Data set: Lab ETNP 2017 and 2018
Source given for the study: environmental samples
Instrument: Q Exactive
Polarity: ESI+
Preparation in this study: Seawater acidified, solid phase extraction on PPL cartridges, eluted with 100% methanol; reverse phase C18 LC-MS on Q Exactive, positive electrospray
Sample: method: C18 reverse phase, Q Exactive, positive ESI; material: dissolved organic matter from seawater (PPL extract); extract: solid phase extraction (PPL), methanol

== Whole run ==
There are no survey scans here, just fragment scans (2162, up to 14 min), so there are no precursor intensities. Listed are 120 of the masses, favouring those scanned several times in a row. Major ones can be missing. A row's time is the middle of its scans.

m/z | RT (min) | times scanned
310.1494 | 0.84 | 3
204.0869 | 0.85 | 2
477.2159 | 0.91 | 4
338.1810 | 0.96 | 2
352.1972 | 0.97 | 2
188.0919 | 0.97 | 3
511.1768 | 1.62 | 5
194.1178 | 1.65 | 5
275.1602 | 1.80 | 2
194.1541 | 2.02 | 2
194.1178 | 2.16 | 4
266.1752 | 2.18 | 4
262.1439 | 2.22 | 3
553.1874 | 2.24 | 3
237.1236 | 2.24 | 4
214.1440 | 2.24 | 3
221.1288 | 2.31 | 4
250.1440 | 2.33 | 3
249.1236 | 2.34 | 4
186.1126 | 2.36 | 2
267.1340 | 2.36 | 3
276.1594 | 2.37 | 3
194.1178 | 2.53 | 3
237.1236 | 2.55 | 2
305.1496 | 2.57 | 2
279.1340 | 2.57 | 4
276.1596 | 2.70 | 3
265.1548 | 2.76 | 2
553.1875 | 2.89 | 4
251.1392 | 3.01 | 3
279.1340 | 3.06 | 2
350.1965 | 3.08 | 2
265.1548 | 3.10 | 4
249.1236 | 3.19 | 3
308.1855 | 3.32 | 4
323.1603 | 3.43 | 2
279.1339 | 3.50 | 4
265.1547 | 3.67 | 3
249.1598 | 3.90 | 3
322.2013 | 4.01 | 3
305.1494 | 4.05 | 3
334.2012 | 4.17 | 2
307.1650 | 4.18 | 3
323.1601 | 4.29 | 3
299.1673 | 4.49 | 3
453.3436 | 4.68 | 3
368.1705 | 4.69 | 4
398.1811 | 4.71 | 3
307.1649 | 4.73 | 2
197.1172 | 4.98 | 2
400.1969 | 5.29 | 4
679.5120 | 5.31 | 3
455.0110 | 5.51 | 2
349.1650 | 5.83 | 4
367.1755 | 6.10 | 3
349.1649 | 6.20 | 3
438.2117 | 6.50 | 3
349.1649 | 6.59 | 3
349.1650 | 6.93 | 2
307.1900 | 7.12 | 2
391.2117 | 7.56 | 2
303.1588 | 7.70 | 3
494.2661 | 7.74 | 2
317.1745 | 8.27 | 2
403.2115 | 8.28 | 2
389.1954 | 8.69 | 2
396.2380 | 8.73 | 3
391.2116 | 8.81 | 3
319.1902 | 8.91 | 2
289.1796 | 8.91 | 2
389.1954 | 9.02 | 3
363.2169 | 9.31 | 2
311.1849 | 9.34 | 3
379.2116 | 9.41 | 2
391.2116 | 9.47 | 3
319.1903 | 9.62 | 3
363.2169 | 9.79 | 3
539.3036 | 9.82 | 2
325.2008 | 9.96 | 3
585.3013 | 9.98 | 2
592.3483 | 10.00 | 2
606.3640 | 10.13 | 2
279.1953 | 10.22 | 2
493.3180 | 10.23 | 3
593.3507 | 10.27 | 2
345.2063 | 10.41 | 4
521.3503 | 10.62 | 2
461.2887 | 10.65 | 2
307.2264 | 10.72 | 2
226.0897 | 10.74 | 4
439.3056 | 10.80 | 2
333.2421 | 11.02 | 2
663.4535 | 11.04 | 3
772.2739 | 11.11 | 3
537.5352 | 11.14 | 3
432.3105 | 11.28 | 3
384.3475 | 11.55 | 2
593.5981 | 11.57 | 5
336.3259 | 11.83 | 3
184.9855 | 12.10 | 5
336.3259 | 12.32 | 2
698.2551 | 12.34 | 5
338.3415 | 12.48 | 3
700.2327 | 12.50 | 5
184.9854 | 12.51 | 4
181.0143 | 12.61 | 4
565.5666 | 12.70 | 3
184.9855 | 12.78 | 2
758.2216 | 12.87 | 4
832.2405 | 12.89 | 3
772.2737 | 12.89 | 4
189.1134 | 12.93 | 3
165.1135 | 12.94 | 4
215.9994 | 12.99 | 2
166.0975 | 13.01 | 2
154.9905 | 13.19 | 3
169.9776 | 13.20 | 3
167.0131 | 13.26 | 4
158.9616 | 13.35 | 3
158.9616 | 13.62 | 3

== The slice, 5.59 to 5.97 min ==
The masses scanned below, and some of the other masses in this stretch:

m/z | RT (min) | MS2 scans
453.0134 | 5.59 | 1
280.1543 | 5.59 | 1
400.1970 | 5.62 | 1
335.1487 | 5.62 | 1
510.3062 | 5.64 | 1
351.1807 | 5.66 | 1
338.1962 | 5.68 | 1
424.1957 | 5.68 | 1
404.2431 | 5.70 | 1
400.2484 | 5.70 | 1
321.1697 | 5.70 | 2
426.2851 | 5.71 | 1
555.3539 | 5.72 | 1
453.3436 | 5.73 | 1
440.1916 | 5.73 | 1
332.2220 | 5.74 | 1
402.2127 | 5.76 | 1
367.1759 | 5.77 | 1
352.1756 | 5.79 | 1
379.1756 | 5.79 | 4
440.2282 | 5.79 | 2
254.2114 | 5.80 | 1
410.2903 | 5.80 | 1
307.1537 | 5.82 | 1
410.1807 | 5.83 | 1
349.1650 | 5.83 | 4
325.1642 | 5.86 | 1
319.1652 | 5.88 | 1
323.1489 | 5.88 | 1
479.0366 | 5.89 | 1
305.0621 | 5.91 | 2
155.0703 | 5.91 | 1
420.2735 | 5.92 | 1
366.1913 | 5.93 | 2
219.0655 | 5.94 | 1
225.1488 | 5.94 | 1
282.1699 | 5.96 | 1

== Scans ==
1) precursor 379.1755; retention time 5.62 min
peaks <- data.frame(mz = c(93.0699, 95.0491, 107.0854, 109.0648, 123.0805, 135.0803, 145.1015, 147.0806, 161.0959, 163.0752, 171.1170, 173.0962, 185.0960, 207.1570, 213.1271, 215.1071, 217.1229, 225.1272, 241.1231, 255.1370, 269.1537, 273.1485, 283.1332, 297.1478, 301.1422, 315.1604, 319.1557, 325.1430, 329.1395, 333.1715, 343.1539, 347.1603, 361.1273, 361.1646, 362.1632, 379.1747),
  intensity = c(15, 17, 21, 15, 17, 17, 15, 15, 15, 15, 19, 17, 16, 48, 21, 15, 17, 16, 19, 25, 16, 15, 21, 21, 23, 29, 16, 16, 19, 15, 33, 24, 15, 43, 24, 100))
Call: C20H27O7+; most likely C20H26O7 as [M+H]+. No structure assigned. (p = 0.92). Class: Prenol lipids.
Peak assignments:
  93.0699: C7H9+
  95.0491: C6H7O+
  107.0854: C8H11+
  109.0648: C7H9O+
  123.0805: C8H11O+
  147.0806: C10H11O+
  161.0959: C11H13O+
  163.0752: C10H11O2+
  171.1170: C13H15+
  173.0962: C12H13O+
  185.0960: C13H13O+
  213.1271: C15H17O+
  215.1071: C14H15O2+
  217.1229: C14H17O2+
  225.1272: C16H17O+
  241.1231: C16H17O2+
  255.1370: C17H19O2+
  269.1537: C18H21O2+
  273.1485: C17H21O3+
  283.1332: C18H19O3+
  297.1478: C19H21O3+
  301.1422: C18H21O4+ (loss of C2H6O3)
  315.1604: C19H23O4+ (loss of CH2O2 + H2O)
  325.1430: C20H21O4+ (loss of 3 H2O)
  329.1395: C19H21O5+
  343.1539: C20H23O5+ (loss of 2 H2O)
  361.1646: C20H25O6+ (loss of H2O)
  379.1747: precursor

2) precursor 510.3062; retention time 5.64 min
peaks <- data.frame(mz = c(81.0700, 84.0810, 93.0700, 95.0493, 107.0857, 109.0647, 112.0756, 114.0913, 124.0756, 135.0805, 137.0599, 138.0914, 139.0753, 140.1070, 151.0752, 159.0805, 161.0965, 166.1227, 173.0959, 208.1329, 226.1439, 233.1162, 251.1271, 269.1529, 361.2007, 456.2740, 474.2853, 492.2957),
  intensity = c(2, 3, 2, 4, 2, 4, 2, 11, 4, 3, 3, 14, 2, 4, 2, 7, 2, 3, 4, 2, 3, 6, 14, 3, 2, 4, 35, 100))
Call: The ion is C27H44NO8+. (p = 1.00).
Peak assignments:
  114.0913: C6H12NO+
  138.0914: C8H12NO+
  140.1070: C8H14NO+
  159.0805: C11H11O+
  173.0959: C12H13O+
  233.1162: C14H17O3+
  251.1271: C14H19O4+
  456.2740: C27H38NO5+ (loss of 3 H2O)
  474.2853: C27H40NO6+ (loss of 2 H2O)
  492.2957: C27H42NO7+ (loss of H2O)

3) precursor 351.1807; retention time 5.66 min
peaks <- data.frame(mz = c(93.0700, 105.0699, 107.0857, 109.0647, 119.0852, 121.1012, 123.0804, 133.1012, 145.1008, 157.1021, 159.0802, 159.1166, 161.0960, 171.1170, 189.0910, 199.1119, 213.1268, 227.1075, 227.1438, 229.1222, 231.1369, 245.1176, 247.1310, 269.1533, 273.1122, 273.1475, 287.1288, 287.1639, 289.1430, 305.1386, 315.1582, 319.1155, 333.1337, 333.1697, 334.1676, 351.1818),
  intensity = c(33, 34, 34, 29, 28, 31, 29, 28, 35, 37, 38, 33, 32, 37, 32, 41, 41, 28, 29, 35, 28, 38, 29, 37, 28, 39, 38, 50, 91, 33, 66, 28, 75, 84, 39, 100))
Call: C19H27O6+; most likely C19H26O6 as [M+H]+. No structure assigned. (p = 0.84).
Peak assignments:
  93.0700: C7H9+
  105.0699: C8H9+
  107.0857: C8H11+
  109.0647: C7H9O+
  119.0852: C9H11+
  123.0804: C8H11O+
  157.1021: C12H13+
  159.0802: C11H11O+
  159.1166: C12H15+
  161.0960: C11H13O+
  171.1170: C13H15+
  189.0910: C12H13O2+
  199.1119: C14H15O+
  213.1268: C15H17O+
  227.1438: C16H19O+
  229.1222: C15H17O2+
  231.1369: C15H19O2+
  245.1176: C15H17O3+
  269.1533: C18H21O2+
  273.1122: C16H17O4+
  273.1475: C17H21O3+ (loss of C2H6O3)
  287.1288: C17H19O4+
  287.1639: C18H23O3+ (loss of CH2O2 + H2O)
  289.1430: C17H21O4+ (loss of C2H6O2)
  305.1386: C17H21O5+ (loss of C2H6O)
  315.1582: C19H23O4+ (loss of 2 H2O)
  333.1697: C19H25O5+ (loss of H2O)
  351.1818: precursor

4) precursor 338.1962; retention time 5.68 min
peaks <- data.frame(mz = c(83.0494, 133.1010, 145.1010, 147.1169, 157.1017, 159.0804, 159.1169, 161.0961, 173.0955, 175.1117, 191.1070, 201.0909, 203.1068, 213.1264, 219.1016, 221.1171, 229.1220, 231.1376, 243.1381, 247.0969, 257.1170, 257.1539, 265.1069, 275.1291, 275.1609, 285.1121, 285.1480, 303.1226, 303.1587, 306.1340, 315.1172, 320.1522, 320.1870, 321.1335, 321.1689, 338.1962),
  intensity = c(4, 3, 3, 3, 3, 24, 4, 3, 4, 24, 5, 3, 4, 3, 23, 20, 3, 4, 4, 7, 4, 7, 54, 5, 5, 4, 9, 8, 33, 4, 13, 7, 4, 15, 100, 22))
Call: The ion is C18H28NO5+. (p = 1.00).
Peak assignments:
  83.0494: C5H7O+
  159.0804: C11H11O+
  159.1169: C12H15+
  173.0955: C12H13O+
  175.1117: C12H15O+
  191.1070: C12H15O2+
  203.1068: C13H15O2+
  219.1016: C13H15O3+
  221.1171: C13H17O3+
  257.1170: C16H17O3+
  257.1539: C17H21O2+
  265.1069: C14H17O5+ (loss of C4H11N)
  275.1291: C16H19O4+
  285.1480: C18H21O3+ (loss of 2 H2O + NH3)
  303.1587: C18H23O4+ (loss of H2O + NH3)
  321.1689: C18H25O5+ (loss of NH3)
  338.1962: precursor

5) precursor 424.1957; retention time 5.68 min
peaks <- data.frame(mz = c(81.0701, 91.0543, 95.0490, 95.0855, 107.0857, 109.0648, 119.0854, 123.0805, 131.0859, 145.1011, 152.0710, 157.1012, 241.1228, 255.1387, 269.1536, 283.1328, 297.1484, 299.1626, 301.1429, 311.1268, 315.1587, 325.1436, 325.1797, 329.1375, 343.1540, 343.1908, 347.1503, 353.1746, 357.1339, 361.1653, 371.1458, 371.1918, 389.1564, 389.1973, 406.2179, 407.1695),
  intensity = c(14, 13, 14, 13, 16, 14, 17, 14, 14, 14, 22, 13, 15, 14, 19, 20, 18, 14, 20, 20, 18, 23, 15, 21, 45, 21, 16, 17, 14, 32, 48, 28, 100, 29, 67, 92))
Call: The ion is C21H30NO8+. (p = 0.99).
Peak assignments:
  81.0701: C6H9+
  91.0543: C7H7+
  95.0490: C6H7O+
  95.0855: C7H11+
  107.0857: C8H11+
  109.0648: C7H9O+
  119.0854: C9H11+
  123.0805: C8H11O+
  131.0859: C10H11+
  152.0710: C8H10NO2+
  157.1012: C12H13+
  241.1228: C16H17O2+
  255.1387: C17H19O2+
  269.1536: C18H21O2+
  283.1328: C18H19O3+
  297.1484: C19H21O3+
  301.1429: C18H21O4+
  311.1268: C19H19O4+
  315.1587: C19H23O4+
  325.1436: C20H21O4+
  329.1375: C19H21O5+
  343.1540: C20H23O5+
  347.1503: C19H23O6+ (loss of C2H7NO2)
  357.1339: C20H21O6+
  361.1653: C20H25O6+ (loss of CH5NO2)
  407.1695: C21H27O8+ (loss of NH3)

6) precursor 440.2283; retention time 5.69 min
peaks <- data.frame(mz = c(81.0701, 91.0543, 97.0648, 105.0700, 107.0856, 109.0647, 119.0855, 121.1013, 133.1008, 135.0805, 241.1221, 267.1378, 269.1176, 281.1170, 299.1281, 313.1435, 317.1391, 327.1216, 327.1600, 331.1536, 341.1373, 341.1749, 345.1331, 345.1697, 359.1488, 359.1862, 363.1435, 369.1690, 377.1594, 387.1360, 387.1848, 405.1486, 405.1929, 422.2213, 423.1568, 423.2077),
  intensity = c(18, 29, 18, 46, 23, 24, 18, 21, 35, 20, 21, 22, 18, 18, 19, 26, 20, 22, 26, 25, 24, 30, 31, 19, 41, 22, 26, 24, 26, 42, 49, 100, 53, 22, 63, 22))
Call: C22H34NO8+; most likely C22H30O8 as [M+NH4]+. No structure assigned. A better scan would help confirm this. (p = 0.78).
Peak assignments:
  81.0701: C6H9+
  91.0543: C7H7+
  97.0648: C6H9O+
  105.0700: C8H9+
  107.0856: C8H11+
  109.0647: C7H9O+
  119.0855: C9H11+
  241.1221: C16H17O2+
  313.1435: C19H21O4+
  327.1216: C19H19O5+
  327.1600: C20H23O4+
  331.1536: C19H23O5+
  341.1373: C20H21O5+
  341.1749: C21H25O4+
  345.1331: C19H21O6+
  345.1697: C20H25O5+
  359.1488: C20H23O6+
  359.1862: C21H27O5+
  363.1435: C19H23O7+
  369.1690: C22H25O5+
  377.1594: C20H25O7+

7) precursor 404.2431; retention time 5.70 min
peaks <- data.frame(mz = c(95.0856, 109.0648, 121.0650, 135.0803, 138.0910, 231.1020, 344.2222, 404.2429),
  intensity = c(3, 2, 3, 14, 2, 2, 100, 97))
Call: C23H34NO5+; most likely C23H33NO5 as [M+H]+. No structure assigned. (p = 0.94).
Peak assignments:
  344.2222: C21H30NO3+ (loss of C2H4O2)
  404.2429: precursor

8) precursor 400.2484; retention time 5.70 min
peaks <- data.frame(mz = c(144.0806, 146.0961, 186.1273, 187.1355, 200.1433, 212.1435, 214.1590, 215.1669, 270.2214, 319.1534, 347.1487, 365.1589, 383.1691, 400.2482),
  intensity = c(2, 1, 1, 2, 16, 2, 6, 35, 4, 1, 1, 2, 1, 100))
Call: Best ion formula, uncertain: C24H34NO4+. (p = 0.90).
Peak assignments:
  144.0806: C10H10N+
  200.1433: C14H18N+
  212.1435: C15H18N+
  214.1590: C15H20N+
  215.1669: C15H21N+•
  270.2214: C19H28N+
  400.2482: precursor

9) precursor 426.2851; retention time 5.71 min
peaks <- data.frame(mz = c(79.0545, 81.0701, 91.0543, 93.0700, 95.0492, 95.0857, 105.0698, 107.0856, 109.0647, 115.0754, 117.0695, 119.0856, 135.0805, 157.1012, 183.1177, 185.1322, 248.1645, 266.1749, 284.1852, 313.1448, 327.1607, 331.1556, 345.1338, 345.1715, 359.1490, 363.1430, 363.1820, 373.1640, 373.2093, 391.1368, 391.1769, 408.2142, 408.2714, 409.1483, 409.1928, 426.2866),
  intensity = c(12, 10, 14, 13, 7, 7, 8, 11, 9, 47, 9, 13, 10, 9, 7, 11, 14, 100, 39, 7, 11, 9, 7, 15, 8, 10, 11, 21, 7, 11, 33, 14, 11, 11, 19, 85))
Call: The ion is C23H40NO6+. (p = 0.91).
Peak assignments:
  79.0545: C6H7+
  81.0701: C6H9+
  91.0543: C7H7+
  93.0700: C7H9+
  95.0492: C6H7O+
  95.0857: C7H11+
  105.0698: C8H9+
  107.0856: C8H11+
  109.0647: C7H9O+
  115.0754: C6H11O2+
  117.0695: C9H9+
  119.0856: C9H11+
  157.1012: C12H13+
  183.1177: C14H15+
  185.1322: C14H17+
  248.1645: C15H22NO2+
  266.1749: C15H24NO3+
  284.1852: C15H26NO4+
  426.2866: precursor

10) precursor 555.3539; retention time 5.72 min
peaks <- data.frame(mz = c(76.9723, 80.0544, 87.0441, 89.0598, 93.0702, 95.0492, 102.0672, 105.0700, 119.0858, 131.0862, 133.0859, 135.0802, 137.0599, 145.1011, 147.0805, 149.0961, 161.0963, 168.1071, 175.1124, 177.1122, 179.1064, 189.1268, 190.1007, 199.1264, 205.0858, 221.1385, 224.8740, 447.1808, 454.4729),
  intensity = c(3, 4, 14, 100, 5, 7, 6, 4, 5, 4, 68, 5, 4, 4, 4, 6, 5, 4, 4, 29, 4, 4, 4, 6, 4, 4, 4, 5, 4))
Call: Best ion formula, uncertain: C30H51O9+. The call may need more than this one scan. (p = 0.52).
Peak assignments:
  87.0441: C4H7O2+
  89.0598: C4H9O2+
  93.0702: C7H9+
  95.0492: C6H7O+
  105.0700: C8H9+
  119.0858: C9H11+
  131.0862: C10H11+
  147.0805: C10H11O+
  149.0961: C10H13O+
  161.0963: C11H13O+
  175.1124: C12H15O+
  177.1122: C8H17O4+
  179.1064: C11H15O2+
  189.1268: C13H17O+
  221.1385: C10H21O5+

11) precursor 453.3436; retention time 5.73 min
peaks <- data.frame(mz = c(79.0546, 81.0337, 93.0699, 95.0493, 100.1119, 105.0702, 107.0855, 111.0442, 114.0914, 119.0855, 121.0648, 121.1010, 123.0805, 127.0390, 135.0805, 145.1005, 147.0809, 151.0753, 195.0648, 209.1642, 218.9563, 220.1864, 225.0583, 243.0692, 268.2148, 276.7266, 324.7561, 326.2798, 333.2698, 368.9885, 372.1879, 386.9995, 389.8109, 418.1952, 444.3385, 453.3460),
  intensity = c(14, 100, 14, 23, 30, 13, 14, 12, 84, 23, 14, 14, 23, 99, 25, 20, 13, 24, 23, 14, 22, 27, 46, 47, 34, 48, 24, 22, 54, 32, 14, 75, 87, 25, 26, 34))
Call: C24H45N4O4+; most likely C24H44N4O4 as [M+H]+. No structure assigned. A better scan would help confirm this. (p = 0.84).
Peak assignments:
  79.0546: C6H7+
  81.0337: C5H5O+
  93.0699: C7H9+
  95.0493: C6H7O+
  100.1119: C6H14N+
  105.0702: C8H9+
  107.0855: C8H11+
  111.0442: C6H7O2+
  114.0914: C6H12NO+
  119.0855: C9H11+
  121.0648: C8H9O+
  123.0805: C8H11O+
  127.0390: C6H7O3+
  147.0809: C10H11O+
  151.0753: C9H11O2+
  195.0648: C10H11O4+
  209.1642: C12H21N2O+
  326.2798: C18H36N3O2+
  453.3460: precursor
Chance of each structure for C24H44N4O4 [M+H]+:
  O=C1CCCCCNC(=O)CCCCCNC(=O)CCCCCNC(=O)CCCCCN1, p=11%
  not listed, p=89%

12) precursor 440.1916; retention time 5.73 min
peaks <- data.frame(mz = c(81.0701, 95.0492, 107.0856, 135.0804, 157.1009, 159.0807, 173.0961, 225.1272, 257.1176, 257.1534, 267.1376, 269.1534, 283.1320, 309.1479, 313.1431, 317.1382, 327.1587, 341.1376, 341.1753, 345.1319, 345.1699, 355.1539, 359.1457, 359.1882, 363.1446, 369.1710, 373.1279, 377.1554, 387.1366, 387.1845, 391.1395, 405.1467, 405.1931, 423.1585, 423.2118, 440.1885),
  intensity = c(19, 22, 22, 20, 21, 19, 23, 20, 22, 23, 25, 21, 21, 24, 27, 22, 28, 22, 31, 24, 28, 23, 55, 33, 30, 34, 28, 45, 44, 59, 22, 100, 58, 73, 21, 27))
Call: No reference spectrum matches. No confident formula. Small ions: 157.1009 C12H13+, 107.0856 C8H11+, 95.0492 C6H7O+, 81.0701 C6H9+.

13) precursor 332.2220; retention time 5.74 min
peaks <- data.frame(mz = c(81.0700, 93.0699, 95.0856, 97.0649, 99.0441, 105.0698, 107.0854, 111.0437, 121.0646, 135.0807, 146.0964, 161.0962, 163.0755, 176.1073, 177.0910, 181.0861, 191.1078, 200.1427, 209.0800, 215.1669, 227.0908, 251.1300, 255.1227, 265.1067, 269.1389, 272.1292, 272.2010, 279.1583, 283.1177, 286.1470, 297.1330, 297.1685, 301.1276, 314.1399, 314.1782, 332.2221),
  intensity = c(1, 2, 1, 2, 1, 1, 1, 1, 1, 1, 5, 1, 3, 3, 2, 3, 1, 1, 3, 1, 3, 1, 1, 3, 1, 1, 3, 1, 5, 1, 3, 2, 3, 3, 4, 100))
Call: Best ion formula, uncertain: C20H30NO3+. (p = 0.59).
Peak assignments:
  81.0700: C6H9+
  93.0699: C7H9+
  95.0856: C7H11+
  97.0649: C6H9O+
  99.0441: C5H7O2+
  105.0698: C8H9+
  107.0854: C8H11+
  111.0437: C6H7O2+
  121.0646: C8H9O+
  146.0964: C10H12N+
  161.0962: C11H13O+
  163.0755: C10H11O2+
  176.1073: C11H14NO+
  177.0910: C11H13O2+
  181.0861: C10H13O3+
  200.1427: C14H18N+
  215.1669: C15H21N+•
  272.2010: C18H26NO+ (loss of C2H4O2)
  332.2221: precursor

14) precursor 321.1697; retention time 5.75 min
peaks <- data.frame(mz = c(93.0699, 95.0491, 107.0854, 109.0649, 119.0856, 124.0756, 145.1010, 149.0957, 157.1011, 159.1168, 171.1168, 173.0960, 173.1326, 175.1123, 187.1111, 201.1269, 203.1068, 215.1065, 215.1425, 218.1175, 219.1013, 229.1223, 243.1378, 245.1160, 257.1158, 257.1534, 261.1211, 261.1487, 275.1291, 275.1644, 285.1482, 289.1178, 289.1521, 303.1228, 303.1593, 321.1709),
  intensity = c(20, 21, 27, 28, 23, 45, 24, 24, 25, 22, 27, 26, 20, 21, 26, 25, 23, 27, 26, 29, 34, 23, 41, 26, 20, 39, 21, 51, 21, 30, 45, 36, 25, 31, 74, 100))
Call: C18H25O5+; most likely C18H24O5 as [M+H]+. No structure assigned. (p = 0.71).
Peak assignments:
  93.0699: C7H9+
  95.0491: C6H7O+
  107.0854: C8H11+
  109.0649: C7H9O+
  119.0856: C9H11+
  149.0957: C10H13O+
  157.1011: C12H13+
  159.1168: C12H15+
  171.1168: C13H15+
  173.0960: C12H13O+
  173.1326: C13H17+
  175.1123: C12H15O+
  187.1111: C13H15O+
  201.1269: C14H17O+
  203.1068: C13H15O2+
  215.1065: C14H15O2+
  215.1425: C15H19O+
  219.1013: C13H15O3+
  229.1223: C15H17O2+ (loss of C3H8O3)
  243.1378: C16H19O2+ (loss of C2H6O3)
  245.1160: C15H17O3+ (loss of C3H8O2)
  257.1534: C17H21O2+ (loss of CH2O2 + H2O)
  261.1487: C16H21O3+ (loss of C2H4O2)
  275.1291: C16H19O4+ (loss of C2H6O)
  275.1644: C17H23O3+ (loss of CH2O2)
  285.1482: C18H21O3+ (loss of 2 H2O)
  303.1593: C18H23O4+ (loss of H2O)
  321.1709: precursor

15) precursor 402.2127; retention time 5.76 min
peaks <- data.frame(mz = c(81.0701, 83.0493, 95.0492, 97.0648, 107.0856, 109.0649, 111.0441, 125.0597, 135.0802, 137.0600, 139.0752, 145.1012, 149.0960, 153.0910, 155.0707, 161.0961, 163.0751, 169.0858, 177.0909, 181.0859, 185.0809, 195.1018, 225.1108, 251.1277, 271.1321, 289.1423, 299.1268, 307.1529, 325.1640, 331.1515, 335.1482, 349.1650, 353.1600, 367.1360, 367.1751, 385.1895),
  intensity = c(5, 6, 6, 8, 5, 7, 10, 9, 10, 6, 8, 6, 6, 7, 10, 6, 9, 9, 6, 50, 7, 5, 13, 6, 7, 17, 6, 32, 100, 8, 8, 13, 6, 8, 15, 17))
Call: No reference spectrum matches. Formula candidates: C19H32NO8+, score 0.90. The first would be C19H28O8 as [M+NH4]+. If C19H32NO8+: fragment formulas: 367.1751 C19H27O7+, 353.1600 C18H25O7+, 349.1650 C19H25O6+, 335.1482 C18H23O6+, 325.1640 C17H25O6+, 307.1529 C17H23O5+, 299.1268 C18H19O4+, 289.1423 C17H21O4+, 271.1321 C17H19O3+, 251.1277 C14H19O4+, 195.1018 C11H15O3+, 185.0809 C9H13O4+, 181.0859 C10H13O3+, 177.0909 C11H13O2+, 169.0858 C9H13O3+, 163.0751 C10H11O2+, 161.0961 C11H13O+, 155.0707 C8H11O3+, 153.0910 C9H13O2+, 149.0960 C10H13O+, 139.0752 C8H11O2+, 137.0600 C8H9O2+, 125.0597 C7H9O2+, 111.0441 C6H7O2+, 109.0649 C7H9O+, 107.0856 C8H11+, 97.0648 C6H9O+, 95.0492 C6H7O+, 83.0493 C5H7O+, 81.0701 C6H9+. Losses from the precursor: H2O + NH3 to 367.1751.

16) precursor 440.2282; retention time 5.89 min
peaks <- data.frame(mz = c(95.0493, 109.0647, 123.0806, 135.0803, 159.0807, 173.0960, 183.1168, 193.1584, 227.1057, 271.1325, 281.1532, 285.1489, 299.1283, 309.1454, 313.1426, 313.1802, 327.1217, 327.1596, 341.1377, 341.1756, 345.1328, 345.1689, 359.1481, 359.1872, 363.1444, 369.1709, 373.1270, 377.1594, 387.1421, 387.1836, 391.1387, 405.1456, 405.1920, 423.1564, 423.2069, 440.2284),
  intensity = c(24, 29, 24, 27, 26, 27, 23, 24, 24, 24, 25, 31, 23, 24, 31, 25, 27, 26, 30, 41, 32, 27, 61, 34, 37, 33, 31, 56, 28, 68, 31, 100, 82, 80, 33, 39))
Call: C22H34NO8+; most likely C22H30O8 as [M+NH4]+. No structure assigned. (p = 0.92).
Peak assignments:
  95.0493: C6H7O+
  109.0647: C7H9O+
  123.0806: C8H11O+
  159.0807: C11H11O+
  173.0960: C12H13O+
  183.1168: C14H15+
  193.1584: C13H21O+
  227.1057: C15H15O2+
  281.1532: C19H21O2+
  313.1426: C19H21O4+
  313.1802: C20H25O3+
  327.1217: C19H19O5+
  327.1596: C20H23O4+
  341.1377: C20H21O5+
  341.1756: C21H25O4+
  345.1328: C19H21O6+
  345.1689: C20H25O5+
  359.1481: C20H23O6+
  363.1444: C19H23O7+
  369.1709: C22H25O5+
  377.1594: C20H25O7+
  405.1920: C22H29O7+ (loss of H2O + NH3)
  440.2284: precursor

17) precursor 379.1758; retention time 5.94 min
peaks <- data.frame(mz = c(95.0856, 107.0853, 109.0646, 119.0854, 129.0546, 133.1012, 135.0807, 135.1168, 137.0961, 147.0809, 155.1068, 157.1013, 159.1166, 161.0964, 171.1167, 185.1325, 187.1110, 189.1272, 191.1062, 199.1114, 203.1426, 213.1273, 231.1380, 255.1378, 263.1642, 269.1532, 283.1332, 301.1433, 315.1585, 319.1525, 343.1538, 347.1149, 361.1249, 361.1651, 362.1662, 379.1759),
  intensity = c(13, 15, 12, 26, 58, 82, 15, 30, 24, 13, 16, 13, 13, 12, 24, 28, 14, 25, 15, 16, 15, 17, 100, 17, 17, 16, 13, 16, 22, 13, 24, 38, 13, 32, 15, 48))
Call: C20H27O7+; most likely C20H26O7 as [M+H]+. No structure assigned. (p = 0.87).
Peak assignments:
  95.0856: C7H11+
  107.0853: C8H11+
  109.0646: C7H9O+
  119.0854: C9H11+
  129.0546: C6H9O3+
  135.1168: C10H15+
  137.0961: C9H13O+
  147.0809: C10H11O+
  155.1068: C9H15O2+
  157.1013: C12H13+
  159.1166: C12H15+
  161.0964: C11H13O+
  171.1167: C13H15+
  185.1325: C14H17+
  187.1110: C13H15O+
  189.1272: C13H17O+
  191.1062: C12H15O2+
  199.1114: C14H15O+
  203.1426: C14H19O+
  213.1273: C15H17O+
  231.1380: C15H19O2+
  255.1378: C17H19O2+
  263.1642: C16H23O3+
  269.1532: C18H21O2+
  283.1332: C18H19O3+
  301.1433: C18H21O4+ (loss of C2H6O3)
  315.1585: C19H23O4+ (loss of CH2O2 + H2O)
  319.1525: C18H23O5+ (loss of C2H4O2)
  343.1538: C20H23O5+ (loss of 2 H2O)
  361.1651: C20H25O6+ (loss of H2O)
  379.1759: precursor

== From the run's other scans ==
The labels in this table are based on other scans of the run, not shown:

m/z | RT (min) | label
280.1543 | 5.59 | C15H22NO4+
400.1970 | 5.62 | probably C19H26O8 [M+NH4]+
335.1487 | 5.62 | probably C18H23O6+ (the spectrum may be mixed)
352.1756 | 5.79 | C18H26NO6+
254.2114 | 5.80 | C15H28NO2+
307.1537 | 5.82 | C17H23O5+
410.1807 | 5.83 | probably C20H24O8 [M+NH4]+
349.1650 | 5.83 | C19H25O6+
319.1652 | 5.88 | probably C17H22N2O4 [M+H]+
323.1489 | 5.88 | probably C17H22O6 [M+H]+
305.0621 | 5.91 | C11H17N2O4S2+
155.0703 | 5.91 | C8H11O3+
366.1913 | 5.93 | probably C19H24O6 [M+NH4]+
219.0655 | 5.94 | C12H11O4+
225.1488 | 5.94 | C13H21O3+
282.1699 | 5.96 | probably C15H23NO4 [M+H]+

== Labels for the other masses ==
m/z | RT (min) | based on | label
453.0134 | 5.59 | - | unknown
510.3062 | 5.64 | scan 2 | C27H44NO8+
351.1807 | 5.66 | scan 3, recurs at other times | probably C19H26O6 [M+H]+ (perhaps background, or a peak's tail)
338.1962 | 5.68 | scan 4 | C18H28NO5+
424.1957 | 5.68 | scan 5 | C21H30NO8+
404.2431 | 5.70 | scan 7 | probably C23H33NO5 [M+H]+
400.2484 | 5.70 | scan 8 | tentatively C24H34NO4+
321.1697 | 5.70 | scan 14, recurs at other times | probably C18H24O5 [M+H]+ (perhaps background, or a peak's tail)
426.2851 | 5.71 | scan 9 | C23H40NO6+
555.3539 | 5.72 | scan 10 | tentatively C30H51O9+
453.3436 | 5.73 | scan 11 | probably C24H44N4O4 [M+H]+
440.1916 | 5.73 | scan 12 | unknown
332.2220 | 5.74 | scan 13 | tentatively C20H30NO3+
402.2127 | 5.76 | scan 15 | unknown
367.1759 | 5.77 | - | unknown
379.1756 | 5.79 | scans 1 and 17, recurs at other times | probably C20H26O7 [M+H]+ (perhaps background, or a peak's tail)
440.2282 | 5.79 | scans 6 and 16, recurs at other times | probably C22H30O8 [M+NH4]+ (perhaps background, or a peak's tail)
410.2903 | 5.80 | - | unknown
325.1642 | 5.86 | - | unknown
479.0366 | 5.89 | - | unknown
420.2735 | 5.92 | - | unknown